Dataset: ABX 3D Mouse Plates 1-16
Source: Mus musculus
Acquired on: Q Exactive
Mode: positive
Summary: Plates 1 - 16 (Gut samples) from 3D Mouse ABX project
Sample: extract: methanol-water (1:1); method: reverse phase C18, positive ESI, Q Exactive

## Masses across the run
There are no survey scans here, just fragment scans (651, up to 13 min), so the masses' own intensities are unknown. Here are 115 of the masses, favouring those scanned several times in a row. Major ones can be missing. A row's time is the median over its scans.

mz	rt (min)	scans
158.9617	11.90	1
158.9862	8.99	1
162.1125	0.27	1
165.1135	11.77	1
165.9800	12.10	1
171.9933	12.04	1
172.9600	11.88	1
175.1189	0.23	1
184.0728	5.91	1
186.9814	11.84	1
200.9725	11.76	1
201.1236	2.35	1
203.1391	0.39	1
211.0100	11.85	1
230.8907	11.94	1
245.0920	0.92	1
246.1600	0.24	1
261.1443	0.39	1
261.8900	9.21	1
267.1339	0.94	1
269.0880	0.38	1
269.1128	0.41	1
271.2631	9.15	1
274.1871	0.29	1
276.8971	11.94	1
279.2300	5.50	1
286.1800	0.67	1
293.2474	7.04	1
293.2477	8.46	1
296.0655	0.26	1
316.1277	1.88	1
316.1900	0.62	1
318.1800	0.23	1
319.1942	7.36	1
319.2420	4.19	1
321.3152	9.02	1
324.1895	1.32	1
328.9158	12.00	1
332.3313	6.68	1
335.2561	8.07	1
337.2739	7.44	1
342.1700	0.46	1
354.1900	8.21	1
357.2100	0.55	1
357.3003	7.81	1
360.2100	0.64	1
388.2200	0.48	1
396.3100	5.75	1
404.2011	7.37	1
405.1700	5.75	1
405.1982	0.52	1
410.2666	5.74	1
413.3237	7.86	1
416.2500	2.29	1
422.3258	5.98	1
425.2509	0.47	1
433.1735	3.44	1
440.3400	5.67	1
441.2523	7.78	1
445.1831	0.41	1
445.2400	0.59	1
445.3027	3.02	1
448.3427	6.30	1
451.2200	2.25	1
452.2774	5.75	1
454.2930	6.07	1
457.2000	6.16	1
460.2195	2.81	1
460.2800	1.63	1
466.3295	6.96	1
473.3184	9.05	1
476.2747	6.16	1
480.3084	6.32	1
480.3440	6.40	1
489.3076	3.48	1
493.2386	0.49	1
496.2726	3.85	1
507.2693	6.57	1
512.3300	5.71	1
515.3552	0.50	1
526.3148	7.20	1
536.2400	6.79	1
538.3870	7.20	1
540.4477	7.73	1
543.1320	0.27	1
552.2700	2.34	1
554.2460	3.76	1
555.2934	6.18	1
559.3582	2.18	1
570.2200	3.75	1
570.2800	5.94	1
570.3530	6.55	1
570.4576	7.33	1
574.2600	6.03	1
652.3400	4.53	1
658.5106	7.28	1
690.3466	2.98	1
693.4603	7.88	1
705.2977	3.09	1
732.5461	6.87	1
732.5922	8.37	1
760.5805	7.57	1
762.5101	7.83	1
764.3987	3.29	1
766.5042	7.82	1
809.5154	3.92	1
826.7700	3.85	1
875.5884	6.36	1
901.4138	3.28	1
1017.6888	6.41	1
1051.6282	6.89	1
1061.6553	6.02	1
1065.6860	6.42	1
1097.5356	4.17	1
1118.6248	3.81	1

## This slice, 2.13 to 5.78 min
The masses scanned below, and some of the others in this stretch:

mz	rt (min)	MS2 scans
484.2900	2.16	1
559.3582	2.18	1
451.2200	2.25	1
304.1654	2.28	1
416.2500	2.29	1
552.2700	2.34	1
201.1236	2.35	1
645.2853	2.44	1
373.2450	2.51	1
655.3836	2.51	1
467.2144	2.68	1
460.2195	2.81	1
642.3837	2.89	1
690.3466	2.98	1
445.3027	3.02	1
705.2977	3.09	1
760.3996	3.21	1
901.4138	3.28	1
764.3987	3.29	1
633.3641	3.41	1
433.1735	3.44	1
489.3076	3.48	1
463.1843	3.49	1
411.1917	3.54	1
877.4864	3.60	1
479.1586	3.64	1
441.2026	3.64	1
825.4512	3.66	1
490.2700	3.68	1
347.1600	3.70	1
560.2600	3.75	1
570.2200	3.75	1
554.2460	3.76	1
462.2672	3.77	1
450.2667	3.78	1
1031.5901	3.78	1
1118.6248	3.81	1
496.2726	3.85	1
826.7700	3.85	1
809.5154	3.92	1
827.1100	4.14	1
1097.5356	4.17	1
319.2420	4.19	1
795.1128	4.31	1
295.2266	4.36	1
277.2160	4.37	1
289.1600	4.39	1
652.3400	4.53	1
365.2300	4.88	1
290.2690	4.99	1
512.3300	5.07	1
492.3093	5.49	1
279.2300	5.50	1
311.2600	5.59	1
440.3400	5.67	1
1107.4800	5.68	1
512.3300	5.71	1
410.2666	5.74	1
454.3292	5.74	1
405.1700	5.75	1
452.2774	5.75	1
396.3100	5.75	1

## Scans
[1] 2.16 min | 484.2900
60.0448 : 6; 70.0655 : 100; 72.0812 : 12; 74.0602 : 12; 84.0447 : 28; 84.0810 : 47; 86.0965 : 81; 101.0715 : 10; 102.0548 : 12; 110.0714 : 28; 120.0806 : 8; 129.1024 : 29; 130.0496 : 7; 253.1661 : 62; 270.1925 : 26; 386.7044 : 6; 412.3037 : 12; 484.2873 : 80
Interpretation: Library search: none. Formula: undetermined. Small ions: 130.0496 C5H8NO3+, 129.1024 C6H13N2O+, 120.0806 C8H10N+, 110.0714 C5H8N3+, 102.0548 C4H8NO2+, 101.0715 C4H9N2O+, 86.0965 C5H12N+, 84.0810 C5H10N+, 84.0447 C4H6NO+, 74.0602 C3H8NO+, 72.0812 C4H10N+, 70.0655 C4H8N+, 60.0448 C2H6NO+. Commonly read as 110.0714 (histidine immonium), 86.0965 (leucine or isoleucine immonium), 84.0810 (lysine or pipecolate immonium), though other structures fit.

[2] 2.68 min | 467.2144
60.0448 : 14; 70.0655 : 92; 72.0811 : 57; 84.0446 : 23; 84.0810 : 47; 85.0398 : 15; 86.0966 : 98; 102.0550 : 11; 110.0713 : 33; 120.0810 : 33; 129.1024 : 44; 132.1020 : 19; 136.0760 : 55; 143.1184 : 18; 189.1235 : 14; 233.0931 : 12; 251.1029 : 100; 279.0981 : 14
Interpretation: Ion formula probably C21H31N4O8+. This spectrum alone may not be enough to confirm it. Estimated probability 0.62.
Peak formulas, by exact mass: 279.0981 C13H15N2O5+; 251.1029 C12H15N2O4+; 233.0931 C12H13N2O3+; 189.1235 C8H17N2O3+; 143.1184 C7H15N2O+; 136.0760 C8H10NO+; 132.1020 C6H14NO2+; 129.1024 C6H13N2O+; 120.0810 C8H10N+; 110.0713 C5H8N3+; 102.0550 C4H8NO2+; 86.0966 C5H12N+; 85.0398 C3H5N2O+; 84.0810 C5H10N+; 84.0446 C4H6NO+; 72.0811 C4H10N+; 70.0655 C4H8N+; 60.0448 C2H6NO+
Chance of each structure for C21H30N4O8 [M+H]+: CC(C)C(NC(=O)C(CC(=O)O)NC(=O)C(N)Cc1ccccc1)C(=O)NC(CO)C(=O)O (in silico): 0.08; CC(C)C(NC(=O)C(Cc1ccccc1)NC(=O)C(N)CC(=O)O)C(=O)NC(CO)C(=O)O (in silico): 0.03; other: 0.89

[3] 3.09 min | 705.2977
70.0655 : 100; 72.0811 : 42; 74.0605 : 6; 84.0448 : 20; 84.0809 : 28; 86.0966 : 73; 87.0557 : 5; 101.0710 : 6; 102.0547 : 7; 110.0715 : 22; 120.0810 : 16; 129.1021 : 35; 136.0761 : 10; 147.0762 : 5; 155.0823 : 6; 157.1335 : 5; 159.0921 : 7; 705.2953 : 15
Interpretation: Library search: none. Formula: undetermined. Small ions: 159.0921 C10H11N2+, 155.0823 C7H11N2O2+, 136.0761 C8H10NO+, 129.1021 C6H13N2O+, 120.0810 C8H10N+, 110.0715 C5H8N3+, 102.0547 C4H8NO2+, 101.0710 C4H9N2O+, 86.0966 C5H12N+, 84.0809 C5H10N+, 84.0448 C4H6NO+, 74.0605 C3H8NO+, 72.0811 C4H10N+, 70.0655 C4H8N+. Commonly read as 120.0810 (phenylalanine immonium), 110.0715 (histidine immonium), 86.0966 (leucine or isoleucine immonium), though other structures fit.

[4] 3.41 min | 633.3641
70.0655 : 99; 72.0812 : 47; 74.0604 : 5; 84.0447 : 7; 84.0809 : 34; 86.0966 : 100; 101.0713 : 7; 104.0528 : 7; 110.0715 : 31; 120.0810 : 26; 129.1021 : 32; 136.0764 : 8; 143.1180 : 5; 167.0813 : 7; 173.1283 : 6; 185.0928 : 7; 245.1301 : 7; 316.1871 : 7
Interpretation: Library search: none. Formula: undetermined. Small ions: 143.1180 C7H15N2O+, 136.0764 C8H10NO+, 129.1021 C6H13N2O+, 120.0810 C8H10N+, 110.0715 C5H8N3+, 101.0713 C4H9N2O+, 86.0966 C5H12N+, 84.0809 C5H10N+, 84.0447 C4H6NO+, 72.0812 C4H10N+, 70.0655 C4H8N+. Commonly read as 120.0810 (phenylalanine immonium), 110.0715 (histidine immonium), 86.0966 (leucine or isoleucine immonium), though other structures fit.

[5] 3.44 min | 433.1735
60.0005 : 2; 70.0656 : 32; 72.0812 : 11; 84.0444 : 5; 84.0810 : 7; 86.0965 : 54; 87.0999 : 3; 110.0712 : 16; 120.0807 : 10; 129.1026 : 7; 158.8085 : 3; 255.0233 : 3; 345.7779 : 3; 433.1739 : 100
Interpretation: Ion formula probably C23H26N2NaO5+. This scan alone may not settle the call. Estimated probability 0.69.
Peak formulas, by exact mass: 433.1739 C23H26N2NaO5+ precursor; 129.1026 C6H13N2O+; 120.0807 C8H10N+; 86.0965 C5H12N+; 84.0810 C5H10N+; 84.0444 C4H6NO+; 72.0812 C4H10N+; 70.0656 C4H8N+

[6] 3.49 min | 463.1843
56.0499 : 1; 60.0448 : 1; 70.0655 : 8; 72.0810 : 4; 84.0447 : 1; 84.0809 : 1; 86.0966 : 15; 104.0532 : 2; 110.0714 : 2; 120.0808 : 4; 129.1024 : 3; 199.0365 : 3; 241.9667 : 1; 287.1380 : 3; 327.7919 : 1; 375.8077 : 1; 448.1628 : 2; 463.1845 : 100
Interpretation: Tentatively Diferuloyl putrescine, COc1cc(C=CC(=O)NCCCCNC(=O)C=Cc2ccc(O)c(OC)c2)ccc1O (C24H28N2O6, [M+Na]+). Estimated probability 0.66. Class: Cinnamic acids and derivatives.
Peak formulas, by exact mass: 463.1845 C24H28N2NaO6+ precursor; 448.1628 C23H25N2NaO6+•; 287.1380 C14H20N2NaO3+; 199.0365 C10H8NaO3+; 129.1024 C6H13N2O+; 120.0808 C8H10N+; 86.0966 C5H12N+; 84.0809 C5H10N+; 84.0447 C4H6NO+; 72.0810 C4H10N+; 70.0655 C4H8N+; 60.0448 C2H6NO+; 56.0499 C3H6N+
Chance of each structure for C24H28N2O6 [M+Na]+: Diferuloyl putrescine, COc1cc(C=CC(=O)NCCCCNC(=O)C=Cc2ccc(O)c(OC)c2)ccc1O: 0.66; COc1ccc(C=CC(=O)NCCCCNC(=O)C=Cc2ccc(OC)c(O)c2)cc1O: 0.05; other: 0.29

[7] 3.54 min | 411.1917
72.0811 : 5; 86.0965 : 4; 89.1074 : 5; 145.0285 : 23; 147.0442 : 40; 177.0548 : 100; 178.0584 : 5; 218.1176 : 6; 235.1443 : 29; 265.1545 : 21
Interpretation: [M+H]+ of C23H26N2O5, probably COc1cc(C=CC(=O)NCCCCNC(=O)C=Cc2ccc(O)cc2)ccc1O. Estimated probability 0.72. Class: Cinnamic acids and derivatives.
Peak formulas, by exact mass: 265.1545 C14H21N2O3+; 235.1443 C13H19N2O2+ from *NCCCCNC(=O)C=Cc1ccc(O)cc1; 218.1176 C13H16NO2+ from *CCCCNC(=O)C=Cc1ccc(O)cc1; 177.0548 C10H9O3+ feruloyl acylium; 147.0442 C9H7O2+ coumaroyl acylium; 145.0285 C9H5O2+; 89.1074 C4H13N2+; 86.0965 C5H12N+; 72.0811 C4H10N+
Chance of each structure for C23H26N2O5 [M+H]+: COc1cc(C=CC(=O)NCCCCNC(=O)C=Cc2ccc(O)cc2)ccc1O: 0.72; Coumaroyl feruloylputrescine, COc1cc(C=CC(=O)N(CCCCN)C(=O)C=Cc2ccc(O)cc2)ccc1O: 0.04; other: 0.24

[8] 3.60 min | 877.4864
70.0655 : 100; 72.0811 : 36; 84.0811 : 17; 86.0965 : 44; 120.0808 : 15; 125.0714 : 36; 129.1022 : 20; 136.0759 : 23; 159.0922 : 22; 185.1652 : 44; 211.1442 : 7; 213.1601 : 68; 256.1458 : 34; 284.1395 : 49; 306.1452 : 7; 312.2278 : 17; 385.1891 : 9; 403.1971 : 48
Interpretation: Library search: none. Formula: undetermined. Small ions: 159.0922 C10H11N2+, 136.0759 C8H10NO+, 129.1022 C6H13N2O+, 125.0714 C6H9N2O+, 120.0808 C8H10N+, 86.0965 C5H12N+, 84.0811 C5H10N+, 72.0811 C4H10N+, 70.0655 C4H8N+. Commonly read as 159.0922 (tryptophan immonium), 136.0759 (tyrosine immonium), 86.0965 (leucine or isoleucine immonium), though other structures fit.

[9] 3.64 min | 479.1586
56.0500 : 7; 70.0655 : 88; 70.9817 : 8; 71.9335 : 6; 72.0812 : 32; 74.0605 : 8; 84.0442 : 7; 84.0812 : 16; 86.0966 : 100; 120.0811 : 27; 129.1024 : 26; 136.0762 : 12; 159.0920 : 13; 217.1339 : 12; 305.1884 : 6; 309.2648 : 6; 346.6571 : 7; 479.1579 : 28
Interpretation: [M+K]+ of C24H28N2O6, probably Diferuloyl putrescine, COc1cc(C=CC(=O)NCCCCNC(=O)C=Cc2ccc(O)c(OC)c2)ccc1O. Estimated probability 0.81. Class: Cinnamic acids and derivatives. Another ion of the same compound would help confirm this.
Peak formulas, by exact mass: 479.1579 C24H28KN2O6+ precursor; 217.1339 C13H17N2O+; 159.0920 C10H11N2+; 136.0762 C8H10NO+; 129.1024 C6H13N2O+; 120.0811 C8H10N+; 86.0966 C5H12N+; 84.0812 C5H10N+; 84.0442 C4H6NO+; 74.0605 C3H8NO+; 72.0812 C4H10N+; 70.0655 C4H8N+; 56.0500 C3H6N+

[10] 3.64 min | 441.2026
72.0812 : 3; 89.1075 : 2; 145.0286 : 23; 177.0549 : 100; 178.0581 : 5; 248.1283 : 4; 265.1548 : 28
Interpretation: Comes out with scan 9, and the two masses fit one molecule, C24H28N2O6, as [M+K]+ there and [M+H]+ here. [M+H]+, C24H28N2O6, C(CCNC(=O)C=Cc1ccc(O)c(OC)c1)CNC(=O)C=Cc1ccc(O)c(OC)c1, Diferuloyl putrescine [level 2]. Class: Benzenoids > Phenols.
Peak formulas, by exact mass: 265.1548 C14H21N2O3+ from *NCCCCNC(=O)C=Cc1ccc(O)c(OC)c1; 248.1283 C14H18NO3+ from *CCCCNC(=O)C=Cc1ccc(O)c(OC)c1; 177.0549 C10H9O3+ feruloyl acylium; 145.0286 C9H5O2+

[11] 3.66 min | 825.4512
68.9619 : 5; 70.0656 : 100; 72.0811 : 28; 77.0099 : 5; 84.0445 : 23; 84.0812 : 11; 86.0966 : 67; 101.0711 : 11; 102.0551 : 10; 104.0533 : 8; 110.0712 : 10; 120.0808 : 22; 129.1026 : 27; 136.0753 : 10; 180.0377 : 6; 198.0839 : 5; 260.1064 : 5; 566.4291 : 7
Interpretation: Ion formula probably C41H61N8O10+. This scan alone may not settle the call. Estimated probability 0.74.
Peak formulas, by exact mass: 136.0753 C8H10NO+; 129.1026 C6H13N2O+; 120.0808 C8H10N+; 110.0712 C5H8N3+; 102.0551 C4H8NO2+; 101.0711 C4H9N2O+; 86.0966 C5H12N+; 84.0812 C5H10N+; 84.0445 C4H6NO+; 72.0811 C4H10N+; 70.0656 C4H8N+

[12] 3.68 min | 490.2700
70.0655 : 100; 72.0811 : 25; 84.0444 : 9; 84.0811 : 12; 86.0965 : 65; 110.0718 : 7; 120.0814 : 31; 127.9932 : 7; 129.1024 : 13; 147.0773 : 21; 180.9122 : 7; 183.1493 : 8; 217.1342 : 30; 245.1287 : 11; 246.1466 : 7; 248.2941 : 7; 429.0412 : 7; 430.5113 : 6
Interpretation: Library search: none. Ranked ion formulas (unconfirmed): C29H36N3O4+ 0.48. Small ions: 129.1024 C6H13N2O+, 120.0814 C8H10N+, 86.0965 C5H12N+, 84.0811 C5H10N+, 84.0444 C4H6NO+, 72.0811 C4H10N+, 70.0655 C4H8N+. Commonly read as 120.0814 (phenylalanine immonium), 86.0965 (leucine or isoleucine immonium), 70.0655 (proline immonium), though other structures fit.

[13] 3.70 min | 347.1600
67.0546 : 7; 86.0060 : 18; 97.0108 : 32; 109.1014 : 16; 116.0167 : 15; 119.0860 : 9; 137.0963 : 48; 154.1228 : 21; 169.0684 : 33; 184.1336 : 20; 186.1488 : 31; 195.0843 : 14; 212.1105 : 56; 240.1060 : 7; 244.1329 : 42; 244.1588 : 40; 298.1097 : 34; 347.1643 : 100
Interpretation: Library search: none. Formula: undetermined. Small ions: 154.1228 C9H16NO+, 137.0963 C9H13O+, 119.0860 C9H11+, 109.1014 C8H13+, 67.0546 C5H7+.

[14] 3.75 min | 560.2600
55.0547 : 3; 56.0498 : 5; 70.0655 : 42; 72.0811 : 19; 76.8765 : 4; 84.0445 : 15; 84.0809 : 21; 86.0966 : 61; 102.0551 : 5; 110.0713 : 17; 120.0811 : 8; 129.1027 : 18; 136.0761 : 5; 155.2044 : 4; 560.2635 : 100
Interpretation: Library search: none. Ranked ion formulas (unconfirmed): C28H38N3O9+ 0.28. Small ions: 136.0761 C8H10NO+, 129.1027 C6H13N2O+, 120.0811 C8H10N+, 110.0713 C5H8N3+, 102.0551 C4H8NO2+, 86.0966 C5H12N+, 84.0809 C5H10N+, 84.0445 C4H6NO+, 72.0811 C4H10N+, 70.0655 C4H8N+, 56.0498 C3H6N+, 55.0547 C4H7+. Commonly read as 110.0713 (histidine immonium), 86.0966 (leucine or isoleucine immonium), 84.0809 (lysine or pipecolate immonium), though other structures fit.

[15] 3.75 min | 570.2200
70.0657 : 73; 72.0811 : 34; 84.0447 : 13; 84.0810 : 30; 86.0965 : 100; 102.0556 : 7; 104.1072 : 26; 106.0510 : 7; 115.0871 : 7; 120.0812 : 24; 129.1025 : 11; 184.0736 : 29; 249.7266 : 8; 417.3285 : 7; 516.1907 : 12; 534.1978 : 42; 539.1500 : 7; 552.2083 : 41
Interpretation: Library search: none. Ranked ion formulas (unconfirmed): C27H32N5O9+ 0.26. Small ions: 129.1025 C6H13N2O+, 120.0812 C8H10N+, 115.0871 C5H11N2O+, 104.1072 C5H14NO+, 102.0556 C4H8NO2+, 86.0965 C5H12N+, 84.0810 C5H10N+, 84.0447 C4H6NO+, 72.0811 C4H10N+, 70.0657 C4H8N+. Commonly read as 120.0812 (phenylalanine immonium), 104.1072 (choline), 84.0810 (lysine or pipecolate immonium), though other structures fit.

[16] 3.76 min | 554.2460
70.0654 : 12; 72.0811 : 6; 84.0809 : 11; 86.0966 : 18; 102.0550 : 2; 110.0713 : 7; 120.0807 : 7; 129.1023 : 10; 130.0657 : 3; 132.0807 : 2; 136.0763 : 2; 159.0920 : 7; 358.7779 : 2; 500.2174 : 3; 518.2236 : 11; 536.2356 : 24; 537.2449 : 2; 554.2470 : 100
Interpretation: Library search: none. Ranked ion formulas (unconfirmed): C24H36N5O10+ 0.30. Losses from the precursor: H2O to 536.2356. Small ions: 159.0920 C10H11N2+, 136.0763 C8H10NO+, 132.0807 C9H10N+, 130.0657 C9H8N+, 129.1023 C6H13N2O+, 120.0807 C8H10N+, 110.0713 C5H8N3+, 102.0550 C4H8NO2+, 86.0966 C5H12N+, 84.0809 C5H10N+, 72.0811 C4H10N+, 70.0654 C4H8N+. Commonly read as 159.0920 (tryptophan immonium), 120.0807 (phenylalanine immonium), 110.0713 (histidine immonium), though other structures fit.

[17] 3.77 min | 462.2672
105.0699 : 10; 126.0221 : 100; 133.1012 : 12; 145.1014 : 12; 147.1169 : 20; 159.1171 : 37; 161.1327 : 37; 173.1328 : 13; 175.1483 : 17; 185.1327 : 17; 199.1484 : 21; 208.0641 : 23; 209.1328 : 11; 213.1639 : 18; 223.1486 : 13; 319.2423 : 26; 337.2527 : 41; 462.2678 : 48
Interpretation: Ion formula probably C26H40NO4S+. May be an in-source fragment. Estimated probability 0.64.
Peak formulas, by exact mass: 462.2678 C26H40NO4S+ precursor; 337.2527 C24H33O+; 319.2423 C24H31+; 223.1486 C17H19+; 213.1639 C16H21+; 209.1328 C16H17+; 208.0641 C7H14NO4S+; 199.1484 C15H19+; 185.1327 C14H17+; 175.1483 C13H19+; 173.1328 C13H17+; 161.1327 C12H17+; 159.1171 C12H15+; 147.1169 C11H15+; 145.1014 C11H13+; 133.1012 C10H13+; 126.0221 C2H8NO3S+; 105.0699 C8H9+

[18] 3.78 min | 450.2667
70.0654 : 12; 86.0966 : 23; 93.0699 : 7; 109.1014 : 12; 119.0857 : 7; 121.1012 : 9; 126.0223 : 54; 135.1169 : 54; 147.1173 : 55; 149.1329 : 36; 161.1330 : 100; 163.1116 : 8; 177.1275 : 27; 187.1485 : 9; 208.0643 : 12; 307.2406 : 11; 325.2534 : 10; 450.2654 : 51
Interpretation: [M+H-2H2O]+ of C25H43NO6S; a weak lead is CC(CC(=O)NCCS(=O)(=O)O)C1CCC2C3C(O)CC4CC(O)CCC4(C)C3CCC12C or something close to it. Estimated probability 0.65. Class: Steroids and steroid derivatives.
Peak formulas, by exact mass: 450.2654 C25H40NO4S+ precursor; 325.2534 C23H33O+; 208.0643 C7H14NO4S+; 187.1485 C14H19+; 177.1275 C12H17O+; 163.1116 C11H15O+; 161.1330 C12H17+; 149.1329 C11H17+; 147.1173 C11H15+; 135.1169 C10H15+; 126.0223 C2H8NO3S+; 121.1012 C9H13+; 119.0857 C9H11+; 109.1014 C8H13+; 93.0699 C7H9+; 86.0966 C5H12N+; 70.0654 C4H8N+

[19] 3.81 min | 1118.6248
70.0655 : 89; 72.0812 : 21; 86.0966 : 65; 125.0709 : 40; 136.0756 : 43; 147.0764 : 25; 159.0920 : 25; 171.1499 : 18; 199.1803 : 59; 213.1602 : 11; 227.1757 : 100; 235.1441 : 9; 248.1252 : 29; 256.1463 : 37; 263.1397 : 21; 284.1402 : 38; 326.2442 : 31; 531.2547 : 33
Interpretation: Likely formula C56H83N11O13 ([M+H]+, ion C56H84N11O13+). Estimated probability 0.74. Class: Polypeptides.
Peak formulas, by exact mass: 326.2442 C17H32N3O3+; 284.1402 C16H18N3O2+; 263.1397 C14H19N2O3+; 256.1463 C17H20O2+•; 235.1441 C13H19N2O2+; 227.1757 C12H23N2O2+; 213.1602 C11H21N2O2+; 199.1803 C11H23N2O+; 171.1499 C9H19N2O+; 159.0920 C10H11N2+; 147.0764 C5H11N2O3+; 136.0756 C8H10NO+; 125.0709 C6H9N2O+; 86.0966 C5H12N+; 72.0812 C4H10N+; 70.0655 C4H8N+
Chance of each structure for C56H83N11O13 [M+H]+: CC(C)CC(N)C(=O)NC(CC(C)C)C(=O)NC(C(=O)NC(C(=O)NC(Cc1ccc(O)cc1)C(=O)N1CCCC1C(=O)NC(Cc1c[nH]c2ccccc12)C(=O)NC(C(=O)NC(CCC(N)=O)C(=O)O)C(C)O)C(C)C)C(C)C (in silico): 0.16; other: 0.84

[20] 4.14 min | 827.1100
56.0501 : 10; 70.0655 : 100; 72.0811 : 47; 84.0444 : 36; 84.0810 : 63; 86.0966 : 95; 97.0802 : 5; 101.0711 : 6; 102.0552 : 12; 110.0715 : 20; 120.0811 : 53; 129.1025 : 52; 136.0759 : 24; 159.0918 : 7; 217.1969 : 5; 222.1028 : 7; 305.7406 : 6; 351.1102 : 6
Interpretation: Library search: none. Formula: undetermined. Small ions: 159.0918 C10H11N2+, 136.0759 C8H10NO+, 129.1025 C6H13N2O+, 120.0811 C8H10N+, 110.0715 C5H8N3+, 102.0552 C4H8NO2+, 101.0711 C4H9N2O+, 86.0966 C5H12N+, 84.0810 C5H10N+, 84.0444 C4H6NO+, 72.0811 C4H10N+, 70.0655 C4H8N+, 56.0501 C3H6N+. Commonly read as 136.0759 (tyrosine immonium), 120.0811 (phenylalanine immonium), 110.0715 (histidine immonium), though other structures fit.

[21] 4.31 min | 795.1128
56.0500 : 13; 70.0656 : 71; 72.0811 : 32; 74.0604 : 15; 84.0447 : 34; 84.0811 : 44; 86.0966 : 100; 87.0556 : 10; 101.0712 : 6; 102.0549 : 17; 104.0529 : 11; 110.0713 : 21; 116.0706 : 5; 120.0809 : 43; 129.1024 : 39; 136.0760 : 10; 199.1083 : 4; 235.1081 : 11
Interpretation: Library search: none. Formula: undetermined. Small ions: 136.0760 C8H10NO+, 129.1024 C6H13N2O+, 120.0809 C8H10N+, 116.0706 C5H10NO2+, 110.0713 C5H8N3+, 102.0549 C4H8NO2+, 101.0712 C4H9N2O+, 87.0556 C3H7N2O+, 86.0966 C5H12N+, 84.0811 C5H10N+, 84.0447 C4H6NO+, 74.0604 C3H8NO+, 72.0811 C4H10N+, 70.0656 C4H8N+, 56.0500 C3H6N+. Commonly read as 120.0809 (phenylalanine immonium), 110.0713 (histidine immonium), 86.0966 (leucine or isoleucine immonium), though other structures fit.

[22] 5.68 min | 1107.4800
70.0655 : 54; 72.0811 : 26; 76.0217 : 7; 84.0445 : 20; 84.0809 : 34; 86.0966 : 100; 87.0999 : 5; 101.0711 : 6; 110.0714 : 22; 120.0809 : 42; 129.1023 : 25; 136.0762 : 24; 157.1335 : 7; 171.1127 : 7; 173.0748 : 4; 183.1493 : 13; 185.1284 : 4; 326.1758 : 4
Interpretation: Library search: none. Formula: undetermined. Small ions: 157.1335 C8H17N2O+, 136.0762 C8H10NO+, 129.1023 C6H13N2O+, 120.0809 C8H10N+, 110.0714 C5H8N3+, 101.0711 C4H9N2O+, 86.0966 C5H12N+, 84.0809 C5H10N+, 84.0445 C4H6NO+, 72.0811 C4H10N+, 70.0655 C4H8N+. Commonly read as 136.0762 (tyrosine immonium), 120.0809 (phenylalanine immonium), 110.0714 (histidine immonium), though other structures fit.

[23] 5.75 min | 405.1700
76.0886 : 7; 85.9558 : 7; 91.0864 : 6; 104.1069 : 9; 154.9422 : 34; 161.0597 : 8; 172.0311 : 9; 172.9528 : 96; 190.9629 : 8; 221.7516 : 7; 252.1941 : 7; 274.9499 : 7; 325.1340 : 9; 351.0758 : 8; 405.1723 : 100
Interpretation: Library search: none. Formula: undetermined. Small ions: 104.1069 C5H14NO+, 91.0864 C3H11N2O+.

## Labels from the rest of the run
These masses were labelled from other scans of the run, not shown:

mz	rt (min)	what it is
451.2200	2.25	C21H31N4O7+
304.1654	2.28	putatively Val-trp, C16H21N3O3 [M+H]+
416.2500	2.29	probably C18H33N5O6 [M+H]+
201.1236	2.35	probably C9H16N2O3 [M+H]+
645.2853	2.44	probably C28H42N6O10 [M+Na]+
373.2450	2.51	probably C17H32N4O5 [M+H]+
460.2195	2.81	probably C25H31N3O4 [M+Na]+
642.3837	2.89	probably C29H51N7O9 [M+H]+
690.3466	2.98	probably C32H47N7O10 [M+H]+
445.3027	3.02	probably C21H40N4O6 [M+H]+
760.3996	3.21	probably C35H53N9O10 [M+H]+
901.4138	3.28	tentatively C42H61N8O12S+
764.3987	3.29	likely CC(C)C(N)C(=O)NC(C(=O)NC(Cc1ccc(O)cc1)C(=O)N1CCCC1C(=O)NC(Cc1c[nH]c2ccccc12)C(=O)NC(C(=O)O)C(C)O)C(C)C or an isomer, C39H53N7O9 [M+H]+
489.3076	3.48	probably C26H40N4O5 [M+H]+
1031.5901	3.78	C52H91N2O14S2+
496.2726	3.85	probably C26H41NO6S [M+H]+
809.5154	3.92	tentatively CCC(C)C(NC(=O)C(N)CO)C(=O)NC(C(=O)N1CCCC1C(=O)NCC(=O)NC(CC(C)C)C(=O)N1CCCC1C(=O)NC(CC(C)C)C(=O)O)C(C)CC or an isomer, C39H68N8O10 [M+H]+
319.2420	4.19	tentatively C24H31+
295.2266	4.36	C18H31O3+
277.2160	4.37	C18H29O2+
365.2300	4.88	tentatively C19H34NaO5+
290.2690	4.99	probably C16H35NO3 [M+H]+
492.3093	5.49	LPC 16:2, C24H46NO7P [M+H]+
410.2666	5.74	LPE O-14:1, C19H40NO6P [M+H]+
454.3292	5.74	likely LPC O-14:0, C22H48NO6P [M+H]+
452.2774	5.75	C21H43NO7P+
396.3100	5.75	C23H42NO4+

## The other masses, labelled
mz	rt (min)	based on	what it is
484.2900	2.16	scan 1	no label
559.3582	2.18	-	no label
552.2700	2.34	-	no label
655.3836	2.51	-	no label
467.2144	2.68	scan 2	tentatively C21H31N4O8+
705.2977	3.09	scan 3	no label
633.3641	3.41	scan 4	no label
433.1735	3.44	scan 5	tentatively C23H26N2NaO5+
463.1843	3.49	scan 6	tentatively Diferuloyl putrescine, C24H28N2O6 [M+Na]+
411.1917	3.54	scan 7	likely COc1cc(C=CC(=O)NCCCCNC(=O)C=Cc2ccc(O)cc2)ccc1O, C23H26N2O5 [M+H]+
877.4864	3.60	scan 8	no label
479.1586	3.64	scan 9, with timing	probably [M+K]+ of the molecule that gives 441.2026 (putatively Diferuloyl putrescine)
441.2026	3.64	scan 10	putatively Diferuloyl putrescine, C24H28N2O6 [M+H]+
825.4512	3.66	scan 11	tentatively C41H61N8O10+
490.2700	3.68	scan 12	no label
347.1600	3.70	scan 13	no label
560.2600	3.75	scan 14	no label
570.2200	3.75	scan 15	no label
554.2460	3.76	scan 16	no label
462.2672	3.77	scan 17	tentatively C26H40NO4S+
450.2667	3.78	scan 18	tentatively CC(CC(=O)NCCS(=O)(=O)O)C1CCC2C3C(O)CC4CC(O)CCC4(C)C3CCC12C or an isomer, C25H43NO6S [M+H-2H2O]+
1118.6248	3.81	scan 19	probably C56H83N11O13 [M+H]+
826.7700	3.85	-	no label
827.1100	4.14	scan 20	no label
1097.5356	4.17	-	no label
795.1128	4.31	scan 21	no label
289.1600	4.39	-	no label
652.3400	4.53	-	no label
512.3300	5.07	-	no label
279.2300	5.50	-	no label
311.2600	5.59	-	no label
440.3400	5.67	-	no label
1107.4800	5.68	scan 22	no label
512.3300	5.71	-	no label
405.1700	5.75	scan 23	no label

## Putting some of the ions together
- At 3.64 min, 2 masses probably come from one molecule, putatively Diferuloyl putrescine (C24H28N2O6): 441.2026 [M+H]+ and 479.1586 [M+K]+.